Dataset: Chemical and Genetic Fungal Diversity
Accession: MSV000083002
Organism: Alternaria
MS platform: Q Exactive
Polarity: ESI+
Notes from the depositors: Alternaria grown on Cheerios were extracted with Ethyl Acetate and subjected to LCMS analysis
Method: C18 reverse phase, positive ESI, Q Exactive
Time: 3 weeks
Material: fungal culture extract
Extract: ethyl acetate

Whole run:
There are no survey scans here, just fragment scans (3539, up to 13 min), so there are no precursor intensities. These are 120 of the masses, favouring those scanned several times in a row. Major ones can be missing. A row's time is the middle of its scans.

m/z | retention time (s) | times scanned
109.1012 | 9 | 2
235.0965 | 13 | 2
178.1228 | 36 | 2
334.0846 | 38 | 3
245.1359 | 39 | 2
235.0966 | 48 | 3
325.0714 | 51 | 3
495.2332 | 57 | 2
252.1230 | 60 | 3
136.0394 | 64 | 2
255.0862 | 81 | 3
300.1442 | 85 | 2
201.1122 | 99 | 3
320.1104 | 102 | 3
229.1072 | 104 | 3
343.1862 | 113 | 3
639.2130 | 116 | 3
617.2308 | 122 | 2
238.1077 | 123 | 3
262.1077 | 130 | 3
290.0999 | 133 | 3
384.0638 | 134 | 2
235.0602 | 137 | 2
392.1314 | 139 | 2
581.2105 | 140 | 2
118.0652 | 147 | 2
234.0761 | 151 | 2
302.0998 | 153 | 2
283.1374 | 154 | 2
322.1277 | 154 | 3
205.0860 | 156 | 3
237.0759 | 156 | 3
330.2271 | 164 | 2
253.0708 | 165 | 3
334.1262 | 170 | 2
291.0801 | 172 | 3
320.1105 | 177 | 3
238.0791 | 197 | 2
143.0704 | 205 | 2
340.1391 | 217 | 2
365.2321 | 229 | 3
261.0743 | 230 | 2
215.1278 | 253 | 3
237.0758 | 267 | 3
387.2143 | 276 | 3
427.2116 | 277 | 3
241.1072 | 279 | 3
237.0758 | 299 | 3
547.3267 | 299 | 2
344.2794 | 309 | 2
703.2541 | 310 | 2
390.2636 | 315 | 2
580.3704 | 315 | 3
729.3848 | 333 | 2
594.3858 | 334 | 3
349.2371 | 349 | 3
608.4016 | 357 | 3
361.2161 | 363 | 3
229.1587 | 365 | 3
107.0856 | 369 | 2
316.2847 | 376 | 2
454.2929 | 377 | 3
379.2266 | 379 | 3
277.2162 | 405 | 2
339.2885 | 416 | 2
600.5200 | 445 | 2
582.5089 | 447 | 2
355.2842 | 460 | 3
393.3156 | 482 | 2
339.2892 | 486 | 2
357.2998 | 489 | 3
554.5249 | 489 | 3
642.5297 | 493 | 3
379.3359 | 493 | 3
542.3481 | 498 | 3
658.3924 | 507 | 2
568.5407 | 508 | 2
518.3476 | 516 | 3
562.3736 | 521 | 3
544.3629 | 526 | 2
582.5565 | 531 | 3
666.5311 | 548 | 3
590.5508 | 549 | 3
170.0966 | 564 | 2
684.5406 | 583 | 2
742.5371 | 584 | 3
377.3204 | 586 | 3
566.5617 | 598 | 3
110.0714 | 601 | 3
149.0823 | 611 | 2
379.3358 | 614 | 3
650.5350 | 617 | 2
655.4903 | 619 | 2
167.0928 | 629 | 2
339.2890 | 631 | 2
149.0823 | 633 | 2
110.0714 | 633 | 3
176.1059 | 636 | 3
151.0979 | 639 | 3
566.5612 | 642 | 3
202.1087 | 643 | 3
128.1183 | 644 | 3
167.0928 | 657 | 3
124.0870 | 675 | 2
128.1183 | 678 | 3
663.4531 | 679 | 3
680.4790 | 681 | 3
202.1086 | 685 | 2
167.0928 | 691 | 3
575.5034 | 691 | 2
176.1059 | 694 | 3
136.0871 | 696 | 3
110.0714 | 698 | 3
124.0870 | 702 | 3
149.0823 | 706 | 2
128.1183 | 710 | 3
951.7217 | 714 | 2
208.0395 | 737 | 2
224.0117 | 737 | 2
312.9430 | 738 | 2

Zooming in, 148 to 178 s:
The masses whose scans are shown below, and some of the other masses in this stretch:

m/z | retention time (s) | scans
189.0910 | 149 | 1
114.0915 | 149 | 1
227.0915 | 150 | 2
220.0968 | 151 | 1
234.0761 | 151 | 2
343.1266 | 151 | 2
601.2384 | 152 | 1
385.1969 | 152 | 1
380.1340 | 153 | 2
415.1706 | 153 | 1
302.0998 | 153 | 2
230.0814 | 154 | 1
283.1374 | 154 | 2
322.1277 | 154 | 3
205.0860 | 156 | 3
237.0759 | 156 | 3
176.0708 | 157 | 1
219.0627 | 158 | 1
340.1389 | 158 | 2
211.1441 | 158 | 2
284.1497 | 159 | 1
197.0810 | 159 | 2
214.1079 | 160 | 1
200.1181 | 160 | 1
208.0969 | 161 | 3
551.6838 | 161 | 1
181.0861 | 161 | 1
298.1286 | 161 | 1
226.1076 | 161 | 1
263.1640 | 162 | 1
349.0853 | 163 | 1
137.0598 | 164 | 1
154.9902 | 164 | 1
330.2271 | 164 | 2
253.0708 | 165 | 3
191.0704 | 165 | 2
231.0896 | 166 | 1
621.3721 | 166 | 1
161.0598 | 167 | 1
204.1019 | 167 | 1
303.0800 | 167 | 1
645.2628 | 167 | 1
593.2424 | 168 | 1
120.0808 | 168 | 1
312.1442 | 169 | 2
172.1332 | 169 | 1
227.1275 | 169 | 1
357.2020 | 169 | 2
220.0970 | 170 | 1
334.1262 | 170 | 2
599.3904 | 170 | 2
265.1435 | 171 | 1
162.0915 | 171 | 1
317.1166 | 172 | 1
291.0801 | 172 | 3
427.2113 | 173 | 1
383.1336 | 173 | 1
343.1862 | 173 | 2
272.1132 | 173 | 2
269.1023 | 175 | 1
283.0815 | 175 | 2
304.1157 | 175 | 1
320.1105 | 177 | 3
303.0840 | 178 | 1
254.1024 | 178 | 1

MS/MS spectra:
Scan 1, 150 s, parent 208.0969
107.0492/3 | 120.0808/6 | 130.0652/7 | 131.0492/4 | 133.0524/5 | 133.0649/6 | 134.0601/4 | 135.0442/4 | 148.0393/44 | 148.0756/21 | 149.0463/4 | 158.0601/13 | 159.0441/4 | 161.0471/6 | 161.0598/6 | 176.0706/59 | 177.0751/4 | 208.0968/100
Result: Likely formula C11H13NO3 ([M+H]+, ion C11H14NO3+). (p = 0.81).
Assigned peaks: 208.0968: precursor; 176.0706: C10H10NO2+ (CH4O lost); 161.0598: C10H9O2+ (CH5NO lost); 159.0441: C10H7O2+; 158.0601: C10H8NO+; 148.0756: C9H10NO+ (C2H4O2 lost); 148.0393: C8H6NO2+ (C3H8O lost); 135.0442: C8H7O2+ (C3H7NO lost); 134.0601: C8H8NO+ (C3H6O2 lost); 133.0649: C9H9O+ (C2H5NO2 lost); 131.0492: C9H7O+ (C2H7NO2 lost); 130.0652: C9H8N+ (C2H6O3 lost); 120.0808: C8H10N+ (C3H4O3 lost); 107.0492: C7H7O+ (C4H7NO2 lost)

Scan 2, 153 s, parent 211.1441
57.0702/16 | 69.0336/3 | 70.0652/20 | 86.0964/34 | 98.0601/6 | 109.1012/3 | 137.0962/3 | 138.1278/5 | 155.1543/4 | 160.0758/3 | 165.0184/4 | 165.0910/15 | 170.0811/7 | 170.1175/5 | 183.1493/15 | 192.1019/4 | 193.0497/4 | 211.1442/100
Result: Composition C11H19N2O2+; not identified further. (p = 1.00).
Assigned peaks: 211.1442: precursor; 183.1493: C10H19N2O+ (CO lost); 170.1175: C9H16NO2+ (C2H3N lost); 165.0910: C10H13O2+ (CH6N2 lost); 155.1543: C9H19N2+ (C2O2 lost); 138.1278: C9H16N+ (C2H3NO2 lost); 137.0962: C9H13O+ (C2H6N2O lost); 109.1012: C8H13+ (C3H6N2O2 lost); 98.0601: C5H8NO+ (C6H11NO lost); 86.0964: C5H12N+ (C6H7NO2 lost); 70.0652: C4H8N+ (C7H11NO2 lost); 69.0336: C4H5O+ (C7H14N2O lost); 57.0702: C4H9+ (C7H10N2O2 lost)

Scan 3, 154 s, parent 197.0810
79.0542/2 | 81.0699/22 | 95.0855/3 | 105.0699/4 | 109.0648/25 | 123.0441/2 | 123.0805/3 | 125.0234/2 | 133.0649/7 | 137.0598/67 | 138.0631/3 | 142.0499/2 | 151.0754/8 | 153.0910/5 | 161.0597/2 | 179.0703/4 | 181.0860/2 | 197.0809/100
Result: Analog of Terrein (CCCC1CC(=O)C(=O)C1=O); mass difference +42.0106, +C2H2O. 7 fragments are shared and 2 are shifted. Formula C10H12O4, [M+H]+. Probably an acetyl group added; the site is not known. The formula is firmer than the structure.
Assigned peaks: 197.0809: precursor; 179.0703: C10H11O3+ (H2O lost); 161.0597: C10H9O2+ (2 H2O lost); 151.0754: C9H11O2+ (CH2O2 lost); 137.0598: C8H9O2+ (C2H4O2 lost); 133.0649: C9H9O+ (CH2O2 + H2O lost); 123.0805: C8H11O+ (C2H2O3 lost); 109.0648: C7H9O+ (C3H4O3 lost); 81.0699: C6H9+ (C4H4O4 lost); 79.0542: C6H7+ (C4H6O4 lost)

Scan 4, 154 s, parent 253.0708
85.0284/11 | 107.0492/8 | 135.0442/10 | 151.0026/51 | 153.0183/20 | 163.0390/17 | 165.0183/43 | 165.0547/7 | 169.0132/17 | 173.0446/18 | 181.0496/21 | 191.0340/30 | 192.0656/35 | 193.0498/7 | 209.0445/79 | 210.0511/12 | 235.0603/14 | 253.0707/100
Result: Composition C12H13O6+; not identified further. (p = 0.99).
Assigned peaks: 253.0707: precursor; 235.0603: C12H11O5+ (H2O lost); 209.0445: C10H9O5+ (C2H4O lost); 193.0498: C10H9O4+ (C2H4O2 lost); 191.0340: C10H7O4+ (C2H6O2 lost); 181.0496: C9H9O4+ (C3H4O2 lost); 173.0446: C7H9O5+ (C5H4O lost); 169.0132: C7H5O5+ (C5H8O lost); 165.0547: C9H9O3+ (C3H4O3 lost); 165.0183: C8H5O4+ (C4H8O2 lost); 163.0390: C9H7O3+ (C3H6O3 lost); 153.0183: C7H5O4+ (C5H8O2 lost); 135.0442: C8H7O2+ (C4H6O4 lost); 107.0492: C7H7O+ (C5H6O5 lost); 85.0284: C4H5O2+ (C8H8O4 lost)

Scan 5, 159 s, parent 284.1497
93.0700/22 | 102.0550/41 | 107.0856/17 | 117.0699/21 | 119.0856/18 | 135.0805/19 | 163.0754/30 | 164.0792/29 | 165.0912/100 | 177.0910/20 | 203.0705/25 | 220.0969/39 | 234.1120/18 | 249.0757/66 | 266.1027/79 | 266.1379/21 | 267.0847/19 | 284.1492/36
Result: Composition C14H22NO5+; not identified further. (p = 0.94).
Assigned peaks: 284.1492: precursor; 266.1379: C14H20NO4+ (H2O lost); 234.1120: C13H16NO3+; 220.0969: C12H14NO3+; 203.0705: C12H11O3+; 177.0910: C11H13O2+ (C3H9NO3 lost); 165.0912: C10H13O2+ (C4H9NO3 lost); 163.0754: C10H11O2+ (C4H11NO3 lost); 135.0805: C9H11O+ (C5H11NO4 lost); 119.0856: C9H11+ (C5H11NO5 lost); 117.0699: C9H9+ (C5H13NO5 lost); 107.0856: C8H11+ (C6H11NO5 lost); 102.0550: C4H8NO2+ (C10H14O3 lost); 93.0700: C7H9+ (C7H13NO5 lost)

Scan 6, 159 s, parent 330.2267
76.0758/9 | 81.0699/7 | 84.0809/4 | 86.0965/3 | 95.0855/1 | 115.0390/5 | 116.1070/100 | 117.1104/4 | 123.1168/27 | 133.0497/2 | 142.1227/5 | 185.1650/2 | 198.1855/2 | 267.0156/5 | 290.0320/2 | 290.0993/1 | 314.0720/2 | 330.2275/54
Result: Likely formula C17H31NO5 ([M+H]+, ion C17H32NO5+). (p = 0.96). Class: Fatty Acyls.
Assigned peaks: 330.2275: precursor; 142.1227: C8H16NO+ (C9H16O4 lost); 123.1168: C9H15+; 116.1070: C6H14NO+; 115.0390: C5H7O3+; 84.0809: C5H10N+; 81.0699: C6H9+; 76.0758: C3H10NO+
Structure candidates for C17H31NO5 [M+H]+, most likely first: COCCN1C(C)(C)CC(OC(=O)CCCC(=O)O)CC1(C)C (in silico) (0.09); COCCN1C(C)(C)CC(OC(=O)CCC(=O)OC)CC1(C)C (in silico) (0.06); none of these (0.85)

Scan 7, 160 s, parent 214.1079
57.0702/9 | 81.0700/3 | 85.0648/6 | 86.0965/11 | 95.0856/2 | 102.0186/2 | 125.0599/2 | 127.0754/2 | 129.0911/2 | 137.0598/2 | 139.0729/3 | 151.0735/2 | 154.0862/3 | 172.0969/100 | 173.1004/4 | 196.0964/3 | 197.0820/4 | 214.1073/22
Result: Likely formula C10H15NO4 ([M+H]+, ion C10H16NO4+). (p = 0.71).
Assigned peaks: 214.1073: precursor; 172.0969: C8H14NO3+ (C2H2O lost); 86.0965: C5H12N+ (C5H4O4 lost); 85.0648: C5H9O+ (C5H7NO3 lost); 57.0702: C4H9+ (C6H7NO4 lost)

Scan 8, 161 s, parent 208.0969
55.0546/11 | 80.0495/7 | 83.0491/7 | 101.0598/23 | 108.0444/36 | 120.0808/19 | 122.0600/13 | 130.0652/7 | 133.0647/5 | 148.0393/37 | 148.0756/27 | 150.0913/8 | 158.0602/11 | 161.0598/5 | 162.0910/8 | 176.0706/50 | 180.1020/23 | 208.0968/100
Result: Composition C11H14NO3+; not identified further. (p = 0.99).
Assigned peaks: 208.0968: precursor; 180.1020: C10H14NO2+ (CO lost); 176.0706: C10H10NO2+ (CH4O lost); 162.0910: C10H12NO+ (CH2O2 lost); 161.0598: C10H9O2+ (CH5NO lost); 158.0602: C10H8NO+; 150.0913: C9H12NO+ (C2H2O2 lost); 148.0756: C9H10NO+ (C2H4O2 lost); 148.0393: C8H6NO2+ (C3H8O lost); 133.0647: C9H9O+ (C2H5NO2 lost); 130.0652: C9H8N+ (C2H6O3 lost); 122.0600: C7H8NO+ (C4H6O2 lost); 120.0808: C8H10N+ (C3H4O3 lost); 108.0444: C6H6NO+ (C5H8O2 lost); 101.0598: C5H9O2+ (C6H5NO lost); 83.0491: C5H7O+ (C6H7NO2 lost); 80.0495: C5H6N+ (C6H8O3 lost); 55.0546: C4H7+ (C7H7NO3 lost)

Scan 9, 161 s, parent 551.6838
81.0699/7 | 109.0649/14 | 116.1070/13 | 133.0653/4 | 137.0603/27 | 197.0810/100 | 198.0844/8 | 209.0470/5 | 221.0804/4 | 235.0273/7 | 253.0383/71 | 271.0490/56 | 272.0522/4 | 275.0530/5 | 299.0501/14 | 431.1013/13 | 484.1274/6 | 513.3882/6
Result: Small ions: 137.0603 C8H9O2+, 116.1070 C6H14NO+, 109.0649 C7H9O+, 81.0699 C6H9+.

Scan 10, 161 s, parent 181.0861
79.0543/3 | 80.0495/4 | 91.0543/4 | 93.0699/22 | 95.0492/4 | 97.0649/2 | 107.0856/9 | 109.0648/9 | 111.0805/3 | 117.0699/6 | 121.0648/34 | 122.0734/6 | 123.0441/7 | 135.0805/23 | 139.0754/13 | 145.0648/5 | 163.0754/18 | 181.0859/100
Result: Composition C10H13O3+; not identified further. (p = 1.00).
Assigned peaks: 181.0859: precursor; 163.0754: C10H11O2+ (H2O lost); 145.0648: C10H9O+ (2 H2O lost); 139.0754: C8H11O2+ (C2H2O lost); 135.0805: C9H11O+ (CH2O2 lost); 123.0441: C7H7O2+ (C3H6O lost); 122.0734: C8H10O+•; 121.0648: C8H9O+ (C2H4O2 lost); 117.0699: C9H9+ (CH2O2 + H2O lost); 111.0805: C7H11O+ (C3H2O2 lost); 109.0648: C7H9O+ (C3H4O2 lost); 107.0856: C8H11+ (C2H2O3 lost); 97.0649: C6H9O+ (C4H4O2 lost); 95.0492: C6H7O+ (C4H6O2 lost); 93.0699: C7H9+ (C3H4O3 lost); 91.0543: C7H7+ (C3H6O3 lost); 79.0543: C6H7+ (C4H6O3 lost)

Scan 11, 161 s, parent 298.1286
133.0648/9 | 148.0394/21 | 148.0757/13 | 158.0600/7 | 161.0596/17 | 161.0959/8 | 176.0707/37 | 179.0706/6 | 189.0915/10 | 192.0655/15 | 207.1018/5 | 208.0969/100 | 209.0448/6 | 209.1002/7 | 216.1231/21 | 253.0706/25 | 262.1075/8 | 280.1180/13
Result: [M+H]+ of C14H19NO6; best candidate, uncertain: Triticone E, CCC=C1C=CC(=O)C(O)C12C(=O)N(OC)C(C)(O)C2O. (p = 0.52).
Assigned peaks: 280.1180: C14H18NO5+ (H2O lost); 262.1075: C14H16NO4+ (2 H2O lost); 253.0706: C12H13O6+ (C2H7N lost); 216.1231: C10H18NO4+ (C4H2O2 lost); 209.0448: C10H9O5+ (C4H11NO lost); 208.0969: C11H14NO3+ (C3H6O3 lost); 207.1018: C12H15O3+ (C2H5NO3 lost); 192.0655: C10H10NO3+ (C4H10O3 lost); 189.0915: C12H13O2+ (C2H7NO4 lost); 179.0706: C10H11O3+ (C4H9NO3 lost); 176.0707: C10H10NO2+ (C4H10O4 lost); 161.0959: C11H13O+ (C3H7NO5 lost); 161.0596: C10H9O2+ (C4H11NO4 lost); 158.0600: C10H8NO+; 148.0757: C9H10NO+ (C5H10O5 lost); 148.0394: C8H6NO2+ (C6H14O4 lost); 133.0648: C9H9O+ (C5H11NO5 lost)
Structure candidates for C14H19NO6 [M+H]+, most likely first: Triticone E, CCC=C1C=CC(=O)C(O)C12C(=O)N(OC)C(C)(O)C2O (0.52); none of these (0.48)

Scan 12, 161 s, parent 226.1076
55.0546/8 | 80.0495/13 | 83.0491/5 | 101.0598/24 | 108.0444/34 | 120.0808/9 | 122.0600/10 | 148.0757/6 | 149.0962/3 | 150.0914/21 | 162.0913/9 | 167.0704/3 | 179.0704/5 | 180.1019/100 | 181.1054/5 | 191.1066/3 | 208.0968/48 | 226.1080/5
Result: Likely formula C11H15NO4 ([M+H]+, ion C11H16NO4+). (p = 1.00).
Assigned peaks: 226.1080: precursor; 208.0968: C11H14NO3+ (H2O lost); 180.1019: C10H14NO2+ (CH2O2 lost); 179.0704: C10H11O3+ (CH5NO lost); 162.0913: C10H12NO+ (CH2O2 + H2O lost); 150.0914: C9H12NO+ (C2H4O3 lost); 148.0757: C9H10NO+ (C2H6O3 lost); 122.0600: C7H8NO+ (C4H8O3 lost); 120.0808: C8H10N+ (C3H6O4 lost); 108.0444: C6H6NO+ (C5H10O3 lost); 101.0598: C5H9O2+ (C6H7NO2 lost); 83.0491: C5H7O+ (C6H9NO3 lost); 80.0495: C5H6N+ (C6H10O4 lost); 55.0546: C4H7+ (C7H9NO4 lost)
Structure candidates for C11H15NO4 [M+H]+, most likely first: 5-[2-formyl-5-(hydroxymethyl)pyrrol-1-yl]pentanoic acid, O=Cc1ccc(CO)n1CCCCC(=O)O (in silico) (0.11); none of these (0.89)

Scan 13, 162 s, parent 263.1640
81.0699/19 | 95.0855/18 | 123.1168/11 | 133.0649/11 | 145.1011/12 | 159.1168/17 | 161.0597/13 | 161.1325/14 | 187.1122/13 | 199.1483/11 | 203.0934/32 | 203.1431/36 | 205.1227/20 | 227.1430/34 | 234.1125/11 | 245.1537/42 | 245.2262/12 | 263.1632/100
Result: Likely formula C16H22O3 ([M+H]+, ion C16H23O3+). (p = 0.82).
Assigned peaks: 263.1632: precursor; 245.1537: C16H21O2+ (H2O lost); 227.1430: C16H19O+ (2 H2O lost); 205.1227: C13H17O2+ (C3H6O lost); 203.1431: C14H19O+ (C2H4O2 lost); 199.1483: C15H19+ (CH2O2 + H2O lost); 187.1122: C13H15O+ (C3H8O2 lost); 161.1325: C12H17+ (C4H6O3 lost); 161.0597: C10H9O2+ (C6H14O lost); 159.1168: C12H15+ (C4H8O3 lost); 145.1011: C11H13+ (C5H10O3 lost); 133.0649: C9H9O+ (C7H14O2 lost); 123.1168: C9H15+ (C7H8O3 lost); 95.0855: C7H11+ (C9H12O3 lost); 81.0699: C6H9+ (C10H14O3 lost)

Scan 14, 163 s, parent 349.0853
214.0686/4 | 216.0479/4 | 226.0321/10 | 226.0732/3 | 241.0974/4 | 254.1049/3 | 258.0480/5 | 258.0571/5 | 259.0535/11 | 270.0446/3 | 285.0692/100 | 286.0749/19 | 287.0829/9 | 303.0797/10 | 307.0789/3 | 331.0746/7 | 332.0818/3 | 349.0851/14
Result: Likely formula C16H16N2O5S ([M+H]+, ion C16H17N2O5S+). (p = 0.93).
Assigned peaks: 349.0851: precursor; 331.0746: C16H15N2O4S+ (H2O lost); 303.0797: C15H15N2O3S+ (CH2O2 lost); 285.0692: C15H13N2O2S+ (CH2O2 + H2O lost); 259.0535: C13H11N2O2S+ (C3H6O3 lost); 241.0974: C14H13N2O2+ (C2H4O3S lost); 226.0321: C13H8NOS+ (C3H9NO4 lost)

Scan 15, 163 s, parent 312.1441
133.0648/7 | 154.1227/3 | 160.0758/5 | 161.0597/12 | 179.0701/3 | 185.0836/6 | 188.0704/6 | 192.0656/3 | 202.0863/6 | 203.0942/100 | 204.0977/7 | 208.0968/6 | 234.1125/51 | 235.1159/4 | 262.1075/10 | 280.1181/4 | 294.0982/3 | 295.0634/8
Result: Likely formula C15H21NO6 ([M+H]+, ion C15H22NO6+). (p = 0.94).
Assigned peaks: 280.1181: C14H18NO5+ (CH4O lost); 262.1075: C14H16NO4+; 234.1125: C13H16NO3+ (C2H6O3 lost); 208.0968: C11H14NO3+ (C4H8O3 lost); 203.0942: C12H13NO2+•; 202.0863: C12H12NO2+; 161.0597: C10H9O2+ (C5H13NO4 lost); 160.0758: C10H10NO+ (C5H12O5 lost); 133.0648: C9H9O+ (C6H13NO5 lost)
Structure candidates for C15H21NO6 [M+H]+, most likely first: Spirostaphylotrichin X, CCC=C1C=CC(=O)C(O)C12C(=O)N(OC)C(C)(OC)C2O (0.18); none of these (0.82)

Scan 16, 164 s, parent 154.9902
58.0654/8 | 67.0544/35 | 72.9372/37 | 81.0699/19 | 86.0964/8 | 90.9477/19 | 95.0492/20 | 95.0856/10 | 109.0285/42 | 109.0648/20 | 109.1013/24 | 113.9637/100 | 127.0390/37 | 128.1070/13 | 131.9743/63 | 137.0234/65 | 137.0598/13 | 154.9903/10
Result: Likely iron adduct ion: FeC4H7N2O+. (p = 0.93)

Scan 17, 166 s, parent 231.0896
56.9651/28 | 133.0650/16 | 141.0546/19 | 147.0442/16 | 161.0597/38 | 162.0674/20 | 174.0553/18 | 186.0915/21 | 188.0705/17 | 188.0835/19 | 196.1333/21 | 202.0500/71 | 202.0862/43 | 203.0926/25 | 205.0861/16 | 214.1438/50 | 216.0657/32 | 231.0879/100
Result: Precursor loses HNCO to 188.0835.

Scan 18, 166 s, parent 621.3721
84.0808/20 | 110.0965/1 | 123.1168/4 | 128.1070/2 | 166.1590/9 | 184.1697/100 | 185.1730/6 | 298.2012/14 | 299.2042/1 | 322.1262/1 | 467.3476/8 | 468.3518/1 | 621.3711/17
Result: Small ions: 166.1590 C11H20N+, 84.0808 C5H10N+.

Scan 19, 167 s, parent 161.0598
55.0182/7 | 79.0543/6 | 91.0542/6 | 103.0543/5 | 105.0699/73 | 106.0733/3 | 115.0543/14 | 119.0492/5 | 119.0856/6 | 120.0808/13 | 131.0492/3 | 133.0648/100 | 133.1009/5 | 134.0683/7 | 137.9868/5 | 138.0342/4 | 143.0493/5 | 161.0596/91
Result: Precursor loses CO to 133.0648, CH2O2 to 115.0543. Formula candidates: C10H9O2+ 0.93. Assuming C10H9O2+: peaks explained: 143.0493 C10H7O+, 133.0648 C9H9O+, 119.0492 C8H7O+, 115.0543 C9H7+, 105.0699 C8H9+, 103.0543 C8H7+, 91.0542 C7H7+, 79.0543 C6H7+, 55.0182 C3H3O+.

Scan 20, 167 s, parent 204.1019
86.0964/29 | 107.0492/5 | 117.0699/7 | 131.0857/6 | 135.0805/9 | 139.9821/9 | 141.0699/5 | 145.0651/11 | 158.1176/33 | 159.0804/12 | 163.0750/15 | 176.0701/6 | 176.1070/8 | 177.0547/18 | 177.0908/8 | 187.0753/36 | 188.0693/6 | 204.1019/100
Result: Composition C12H14NO2+; not identified further. (p = 0.94).
Assigned peaks: 204.1019: precursor; 187.0753: C12H11O2+ (NH3 lost); 177.0908: C11H13O2+ (HCN lost); 176.1070: C11H14NO+ (CO lost); 176.0701: C10H10NO2+ (C2H4 lost); 163.0750: C10H11O2+ (C2H3N lost); 159.0804: C11H11O+ (CH3NO lost); 145.0651: C10H9O+ (C2H5NO lost); 141.0699: C11H9+ (CH5NO2 lost); 135.0805: C9H11O+ (C3H3NO lost); 131.0857: C10H11+ (C2H3NO2 lost); 117.0699: C9H9+ (C3H5NO2 lost); 107.0492: C7H7O+ (C5H7NO lost)

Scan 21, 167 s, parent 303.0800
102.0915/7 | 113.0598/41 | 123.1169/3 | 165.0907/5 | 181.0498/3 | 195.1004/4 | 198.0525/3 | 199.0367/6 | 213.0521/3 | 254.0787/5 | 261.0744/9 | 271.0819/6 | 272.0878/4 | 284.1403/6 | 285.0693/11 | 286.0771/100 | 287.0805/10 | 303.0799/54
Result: Precursor loses H2O to 285.0693. Formula candidates: C15H15N2O3S+ 0.77. The first would be C15H14N2O3S as [M+H]+. Assuming C15H15N2O3S+: fragments: 285.0693 C15H13N2O2S+, 113.0598 C6H9O2+.

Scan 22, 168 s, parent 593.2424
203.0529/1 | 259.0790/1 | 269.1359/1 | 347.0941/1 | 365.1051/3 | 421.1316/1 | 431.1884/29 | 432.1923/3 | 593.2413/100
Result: Likely formula C24H42O15 ([M+Na]+, ion C24H42NaO15+). (p = 0.99).
Assigned peaks: 593.2413: precursor; 431.1884: C18H32NaO10+ (C6H10O5 lost); 421.1316: C15H26NaO12+ (C9H16O3 lost); 365.1051: C12H22NaO11+; 347.0941: C12H20NaO10+; 269.1359: C12H22NaO5+; 259.0790: C9H16NaO7+

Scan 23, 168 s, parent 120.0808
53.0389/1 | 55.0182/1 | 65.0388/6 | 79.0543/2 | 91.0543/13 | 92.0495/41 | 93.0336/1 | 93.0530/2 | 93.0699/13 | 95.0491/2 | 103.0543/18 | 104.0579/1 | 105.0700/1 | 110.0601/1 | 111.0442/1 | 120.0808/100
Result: Composition C8H10N+; not identified further. (p = 1.00).
Assigned peaks: 120.0808: precursor; 103.0543: C8H7+ (NH3 lost); 93.0699: C7H9+ (HCN lost); 92.0495: C6H6N+ (C2H4 lost); 91.0543: C7H7+ (CH3N lost); 79.0543: C6H7+ (C2H3N lost); 65.0388: C5H5+ (C3H5N lost)

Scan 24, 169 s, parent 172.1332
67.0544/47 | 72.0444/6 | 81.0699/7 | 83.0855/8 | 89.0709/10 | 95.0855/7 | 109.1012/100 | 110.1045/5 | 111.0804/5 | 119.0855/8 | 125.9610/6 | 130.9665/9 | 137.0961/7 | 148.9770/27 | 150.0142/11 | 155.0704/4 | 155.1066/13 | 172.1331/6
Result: Likely formula C9H14O2 ([M+NH4]+, ion C9H18NO2+). (p = 0.92).
Assigned peaks: 172.1331: precursor; 155.1066: C9H15O2+ (NH3 lost); 137.0961: C9H13O+ (H2O + NH3 lost); 119.0855: C9H11+ (2 H2O + NH3 lost); 111.0804: C7H11O+ (C2H7NO lost); 109.1012: C8H13+ (CH5NO2 lost); 95.0855: C7H11+ (C2H7NO2 lost); 83.0855: C6H11+ (C3H7NO2 lost); 81.0699: C6H9+ (C3H9NO2 lost); 67.0544: C5H7+ (C4H11NO2 lost)

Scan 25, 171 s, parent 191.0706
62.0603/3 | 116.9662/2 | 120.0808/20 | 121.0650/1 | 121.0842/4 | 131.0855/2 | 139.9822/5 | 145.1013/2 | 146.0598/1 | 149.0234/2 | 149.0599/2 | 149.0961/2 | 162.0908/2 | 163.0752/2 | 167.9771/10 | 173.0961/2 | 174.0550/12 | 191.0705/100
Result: Small ions: 131.0855 C10H11+, 121.0650 C8H9O+, 62.0603 C2H8NO+.

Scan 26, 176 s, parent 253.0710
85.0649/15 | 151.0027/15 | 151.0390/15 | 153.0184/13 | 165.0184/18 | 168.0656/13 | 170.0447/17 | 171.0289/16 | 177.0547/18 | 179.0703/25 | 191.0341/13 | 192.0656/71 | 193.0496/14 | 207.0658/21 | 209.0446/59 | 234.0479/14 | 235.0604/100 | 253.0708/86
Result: Best ion formula, uncertain: C12H13O6+. (p = 0.82).
Assigned peaks: 253.0708: precursor; 235.0604: C12H11O5+ (H2O lost); 209.0446: C10H9O5+ (C2H4O lost); 207.0658: C11H11O4+ (CH2O2 lost); 193.0496: C10H9O4+ (C2H4O2 lost); 191.0341: C10H7O4+ (C2H6O2 lost); 179.0703: C10H11O3+ (C2H2O3 lost); 177.0547: C10H9O3+ (C2H4O3 lost); 171.0289: C7H7O5+ (C5H6O lost); 165.0184: C8H5O4+ (C4H8O2 lost); 153.0184: C7H5O4+ (C5H8O2 lost); 151.0390: C8H7O3+ (C4H6O3 lost); 85.0649: C5H9O+ (C7H4O5 lost)
Structure candidates for C12H12O6 [M+H]+, most likely first: Peniisocoumarin G, CC(O)Cc1cc2c(O)c(O)cc(O)c2c(=O)o1 (0.14); 2,4,6-trimethoxybenzene-1,3,5-tricarbaldehyde, COc1c(C=O)c(OC)c(C=O)c(OC)c1C=O (0.10); none of these (0.76)

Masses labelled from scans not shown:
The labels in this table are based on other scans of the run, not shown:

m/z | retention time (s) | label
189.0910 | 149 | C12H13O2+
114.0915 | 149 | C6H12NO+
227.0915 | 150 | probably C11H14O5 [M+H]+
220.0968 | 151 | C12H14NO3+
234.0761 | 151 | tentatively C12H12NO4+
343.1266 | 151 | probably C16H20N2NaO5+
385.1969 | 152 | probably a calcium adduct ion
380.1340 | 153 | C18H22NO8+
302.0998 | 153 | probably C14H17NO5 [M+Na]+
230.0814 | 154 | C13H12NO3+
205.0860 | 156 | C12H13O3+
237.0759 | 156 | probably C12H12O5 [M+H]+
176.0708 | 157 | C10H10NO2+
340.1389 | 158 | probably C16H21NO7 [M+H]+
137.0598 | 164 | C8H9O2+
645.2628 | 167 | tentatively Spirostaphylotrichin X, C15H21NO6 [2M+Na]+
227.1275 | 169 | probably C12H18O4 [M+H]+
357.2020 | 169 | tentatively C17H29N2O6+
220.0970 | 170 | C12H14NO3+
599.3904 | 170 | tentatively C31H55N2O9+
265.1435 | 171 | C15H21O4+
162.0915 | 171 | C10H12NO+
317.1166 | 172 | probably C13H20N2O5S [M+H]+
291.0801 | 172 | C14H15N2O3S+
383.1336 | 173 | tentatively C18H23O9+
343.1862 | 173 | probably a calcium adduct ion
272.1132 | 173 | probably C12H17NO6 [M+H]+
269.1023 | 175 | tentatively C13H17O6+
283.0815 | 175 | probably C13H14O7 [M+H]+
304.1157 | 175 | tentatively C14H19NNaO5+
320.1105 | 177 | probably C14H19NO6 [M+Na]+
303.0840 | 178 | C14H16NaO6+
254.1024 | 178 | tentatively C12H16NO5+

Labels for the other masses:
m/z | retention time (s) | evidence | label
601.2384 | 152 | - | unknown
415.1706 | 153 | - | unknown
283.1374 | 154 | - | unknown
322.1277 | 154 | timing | probably [M+H-H2O]+ of the molecule that gives 340.1389 (C16H21NO7)
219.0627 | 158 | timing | probably [M+Na]+ of the molecule that gives 197.0810 (C10H12O4)
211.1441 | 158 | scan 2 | C11H19N2O2+
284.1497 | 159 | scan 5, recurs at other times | C14H22NO5+ (perhaps background, or a peak's tail)
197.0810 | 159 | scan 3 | probably C10H12O4 [M+H]+
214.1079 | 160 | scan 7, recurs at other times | probably C10H15NO4 [M+H]+ (perhaps background, or a peak's tail)
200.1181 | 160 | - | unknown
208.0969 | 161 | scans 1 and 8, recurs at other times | probably C11H13NO3 [M+H]+ (perhaps background, or a peak's tail)
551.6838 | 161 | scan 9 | unknown
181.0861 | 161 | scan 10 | C10H13O3+
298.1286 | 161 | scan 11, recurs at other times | tentatively Triticone E, C14H19NO6 [M+H]+ (perhaps background, or a peak's tail)
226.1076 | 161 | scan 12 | probably C11H15NO4 [M+H]+
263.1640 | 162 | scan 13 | probably C16H22O3 [M+H]+
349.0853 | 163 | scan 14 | probably C16H16N2O5S [M+H]+
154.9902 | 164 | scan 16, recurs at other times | probably an iron adduct ion (perhaps background, or a peak's tail)
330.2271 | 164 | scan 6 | probably C17H31NO5 [M+H]+
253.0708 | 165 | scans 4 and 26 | C12H13O6+
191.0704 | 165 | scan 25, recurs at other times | unknown (perhaps background, or a peak's tail)
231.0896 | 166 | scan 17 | unknown
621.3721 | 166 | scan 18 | unknown
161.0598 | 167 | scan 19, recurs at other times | unknown (perhaps background, or a peak's tail)
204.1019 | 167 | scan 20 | C12H14NO2+
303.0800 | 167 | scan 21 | unknown
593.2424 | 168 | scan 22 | probably C24H42O15 [M+Na]+
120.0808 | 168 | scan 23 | C8H10N+
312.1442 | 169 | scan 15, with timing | probably [M+H]+ of the molecule that gives 645.2628 (tentatively Spirostaphylotrichin X)
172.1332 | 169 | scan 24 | probably C9H14O2 [M+NH4]+
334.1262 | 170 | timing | probably [M+Na]+ of the molecule that gives 645.2628 (tentatively Spirostaphylotrichin X)
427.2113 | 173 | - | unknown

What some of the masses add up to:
- At 158 s, 2 masses probably come from one molecule, C16H21NO7: 340.1389 [M+H]+ and 322.1277 [M+H-H2O]+.
- At 159 s, 2 masses probably come from one molecule, C10H12O4: 197.0810 [M+H]+ and 219.0627 [M+Na]+.
- At 167 s, 3 masses probably come from one molecule, tentatively Spirostaphylotrichin X (C15H21NO6): 645.2628 [2M+Na]+, 312.1442 [M+H]+ and 334.1262 [M+Na]+.